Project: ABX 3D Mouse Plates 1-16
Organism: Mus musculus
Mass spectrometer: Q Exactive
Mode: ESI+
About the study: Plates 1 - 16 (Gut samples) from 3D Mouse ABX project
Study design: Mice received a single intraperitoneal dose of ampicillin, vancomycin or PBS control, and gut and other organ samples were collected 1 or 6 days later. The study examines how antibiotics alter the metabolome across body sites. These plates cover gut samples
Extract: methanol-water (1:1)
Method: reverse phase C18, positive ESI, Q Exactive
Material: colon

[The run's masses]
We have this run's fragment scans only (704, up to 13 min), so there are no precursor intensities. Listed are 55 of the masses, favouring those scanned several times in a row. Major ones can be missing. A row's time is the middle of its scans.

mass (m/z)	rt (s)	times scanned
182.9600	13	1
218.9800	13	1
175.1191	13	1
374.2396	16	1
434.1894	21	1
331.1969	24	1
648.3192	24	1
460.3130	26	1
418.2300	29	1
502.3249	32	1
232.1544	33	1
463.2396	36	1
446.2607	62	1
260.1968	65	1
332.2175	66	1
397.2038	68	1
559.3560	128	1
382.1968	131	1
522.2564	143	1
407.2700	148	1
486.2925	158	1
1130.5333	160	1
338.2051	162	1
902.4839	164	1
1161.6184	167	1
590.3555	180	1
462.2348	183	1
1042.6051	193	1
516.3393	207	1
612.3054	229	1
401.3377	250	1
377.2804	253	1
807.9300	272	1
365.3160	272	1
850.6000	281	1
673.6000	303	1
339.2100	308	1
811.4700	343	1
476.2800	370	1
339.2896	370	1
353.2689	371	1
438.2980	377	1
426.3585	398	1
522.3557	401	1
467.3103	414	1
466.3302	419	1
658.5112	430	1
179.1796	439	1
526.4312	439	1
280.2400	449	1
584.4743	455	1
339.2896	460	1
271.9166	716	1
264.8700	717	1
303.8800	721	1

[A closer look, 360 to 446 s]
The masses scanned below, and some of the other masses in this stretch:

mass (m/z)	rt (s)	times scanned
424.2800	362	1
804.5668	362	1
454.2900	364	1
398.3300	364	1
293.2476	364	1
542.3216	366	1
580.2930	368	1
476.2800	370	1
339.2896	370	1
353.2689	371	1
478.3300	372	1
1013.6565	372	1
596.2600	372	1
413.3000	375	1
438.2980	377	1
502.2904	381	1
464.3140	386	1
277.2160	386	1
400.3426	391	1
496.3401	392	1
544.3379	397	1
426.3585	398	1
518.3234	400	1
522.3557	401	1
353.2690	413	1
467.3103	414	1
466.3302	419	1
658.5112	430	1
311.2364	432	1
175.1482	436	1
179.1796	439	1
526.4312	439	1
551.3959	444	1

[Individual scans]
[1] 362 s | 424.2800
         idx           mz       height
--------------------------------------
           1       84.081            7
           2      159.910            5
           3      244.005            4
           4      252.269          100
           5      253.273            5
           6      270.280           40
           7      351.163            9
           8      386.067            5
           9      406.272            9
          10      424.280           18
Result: C20H43NO6P+; most likely C20H42NO6P as [M+H]+. No structure assigned. Likely class: Glycerophospholipids.

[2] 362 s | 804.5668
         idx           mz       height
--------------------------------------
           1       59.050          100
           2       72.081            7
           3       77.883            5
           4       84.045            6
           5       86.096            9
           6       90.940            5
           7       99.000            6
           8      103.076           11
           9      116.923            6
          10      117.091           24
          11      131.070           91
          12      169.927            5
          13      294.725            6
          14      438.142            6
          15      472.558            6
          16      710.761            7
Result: Tentative composition C39H82NO15+.
Ranked candidates for C39H78O15 [M+NH4]+: CC(O)COC(C)COC(C)COC(C)COC(C)COC(C)COC(C)COC(C)COC(C)COC(C)COC(C)COC(C)COC(C)C(=O)O (in silico): 11% | CC(O)COC(C)COC(C)COC(C)COC(C)COC(C)COC(C)COC(C)COC(C)COC(C)COC(C)COC(C)COCCC(=O)O: 6% | other: 83%

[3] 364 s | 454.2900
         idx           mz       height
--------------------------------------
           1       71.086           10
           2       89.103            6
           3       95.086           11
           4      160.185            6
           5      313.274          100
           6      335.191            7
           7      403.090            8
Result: Fragments with one fitting formula: 95.086 C7H11+, 71.086 C5H11+. No formula scored well. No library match.

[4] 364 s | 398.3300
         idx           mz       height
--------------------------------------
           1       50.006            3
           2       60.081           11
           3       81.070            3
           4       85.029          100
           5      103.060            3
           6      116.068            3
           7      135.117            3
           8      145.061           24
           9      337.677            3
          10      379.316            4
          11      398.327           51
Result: Fragments with one fitting formula: 145.061 C5H9N2O3+, 85.029 C4H5O2+, 60.081 C3H10N+. No formula scored well. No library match.

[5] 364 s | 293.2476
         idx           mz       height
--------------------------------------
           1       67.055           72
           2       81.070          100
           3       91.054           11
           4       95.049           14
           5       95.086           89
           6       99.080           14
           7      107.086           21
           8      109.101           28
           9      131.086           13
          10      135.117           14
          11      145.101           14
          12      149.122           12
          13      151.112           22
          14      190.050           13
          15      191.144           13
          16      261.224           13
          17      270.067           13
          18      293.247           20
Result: Composition C19H33O2+; not identified further. Likely class: Fatty Acyls. This scan alone may not settle the call.

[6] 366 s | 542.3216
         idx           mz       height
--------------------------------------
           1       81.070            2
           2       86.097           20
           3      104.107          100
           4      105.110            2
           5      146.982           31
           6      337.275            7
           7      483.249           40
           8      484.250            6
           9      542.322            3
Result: Mass differences fit C3H9N to 483.249. C26H50NNaO7P+; most likely C26H50NO7P as [M+Na]+. No structure assigned. Likely class: Glycerophospholipids.

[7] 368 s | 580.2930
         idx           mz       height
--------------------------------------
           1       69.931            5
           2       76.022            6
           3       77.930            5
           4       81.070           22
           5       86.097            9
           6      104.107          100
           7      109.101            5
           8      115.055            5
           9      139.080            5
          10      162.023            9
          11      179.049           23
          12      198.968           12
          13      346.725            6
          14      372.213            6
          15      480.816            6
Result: Fragments with one fitting formula: 104.107 C5H14NO+, 86.097 C5H12N+, 81.070 C6H9+. No formula scored well. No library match.

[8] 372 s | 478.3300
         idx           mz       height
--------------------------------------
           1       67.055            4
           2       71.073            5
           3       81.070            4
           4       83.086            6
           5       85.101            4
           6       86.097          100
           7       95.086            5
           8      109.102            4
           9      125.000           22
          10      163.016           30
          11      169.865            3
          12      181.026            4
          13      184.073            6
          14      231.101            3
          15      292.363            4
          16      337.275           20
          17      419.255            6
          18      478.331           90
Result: Likely the lipid LPC 16:0 (C24H50NO7P, [M+H-H2O]+).

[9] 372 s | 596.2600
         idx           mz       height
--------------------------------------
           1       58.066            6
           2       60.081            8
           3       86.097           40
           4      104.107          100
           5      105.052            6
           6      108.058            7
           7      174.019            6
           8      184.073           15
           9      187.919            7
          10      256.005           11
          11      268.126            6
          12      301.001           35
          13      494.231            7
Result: Fragments with one fitting formula: 104.107 C5H14NO+, 86.097 C5H12N+, 60.081 C3H10N+, 58.066 C3H8N+. No formula scored well. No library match.

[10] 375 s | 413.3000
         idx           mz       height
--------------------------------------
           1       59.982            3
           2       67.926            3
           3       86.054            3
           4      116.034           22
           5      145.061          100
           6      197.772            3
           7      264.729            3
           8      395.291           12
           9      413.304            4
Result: Tentative composition C22H41N2O5+. This scan alone may not settle the call.

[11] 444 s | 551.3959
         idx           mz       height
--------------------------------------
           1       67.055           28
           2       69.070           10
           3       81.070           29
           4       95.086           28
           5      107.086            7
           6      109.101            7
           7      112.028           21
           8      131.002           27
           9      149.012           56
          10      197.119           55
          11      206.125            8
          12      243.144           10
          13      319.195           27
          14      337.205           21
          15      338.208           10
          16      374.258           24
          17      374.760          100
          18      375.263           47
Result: Fragments with one fitting formula: 109.101 C8H13+, 95.086 C7H11+, 81.070 C6H9+, 69.070 C5H9+, 67.055 C5H7+. No formula scored well. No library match.

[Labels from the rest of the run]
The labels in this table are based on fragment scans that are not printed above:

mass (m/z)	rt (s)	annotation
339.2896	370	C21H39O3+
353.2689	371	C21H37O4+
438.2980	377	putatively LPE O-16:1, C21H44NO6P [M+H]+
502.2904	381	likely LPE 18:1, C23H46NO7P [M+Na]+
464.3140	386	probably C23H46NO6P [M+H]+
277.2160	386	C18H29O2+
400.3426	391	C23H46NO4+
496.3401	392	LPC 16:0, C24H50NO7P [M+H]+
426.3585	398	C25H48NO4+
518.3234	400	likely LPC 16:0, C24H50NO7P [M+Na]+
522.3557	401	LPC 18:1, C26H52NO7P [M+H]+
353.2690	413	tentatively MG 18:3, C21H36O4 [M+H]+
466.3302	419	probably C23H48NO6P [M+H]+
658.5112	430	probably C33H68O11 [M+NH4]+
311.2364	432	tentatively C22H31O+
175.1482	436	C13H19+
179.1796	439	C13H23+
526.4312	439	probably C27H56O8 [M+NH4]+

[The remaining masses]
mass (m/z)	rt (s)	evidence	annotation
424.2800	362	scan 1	probably C20H42NO6P [M+H]+
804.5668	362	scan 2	tentatively C39H82NO15+
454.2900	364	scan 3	not assigned
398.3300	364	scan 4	not assigned
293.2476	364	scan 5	probably C19H33O2+
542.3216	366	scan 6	probably C26H50NO7P [M+Na]+
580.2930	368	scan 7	not assigned
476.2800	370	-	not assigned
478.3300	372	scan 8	likely LPC 16:0, C24H50NO7P [M+H-H2O]+
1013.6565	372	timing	probably [2M+Na]+ of the molecule that gives 478.3300 (likely LPC 16:0)
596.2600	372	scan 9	not assigned
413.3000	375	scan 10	tentatively C22H41N2O5+
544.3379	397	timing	probably [M+Na]+ of the molecule that gives 522.3557 (LPC 18:1)
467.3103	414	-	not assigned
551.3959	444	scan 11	not assigned

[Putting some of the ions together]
- At 372 s, 2 masses probably come from one molecule, likely LPC 16:0 (C24H50NO7P): 478.3300 [M+H-H2O]+ and 1013.6565 [2M+Na]+.
- At 401 s, 2 masses probably come from one molecule, LPC 18:1 (C26H52NO7P): 522.3557 [M+H]+ and 544.3379 [M+Na]+.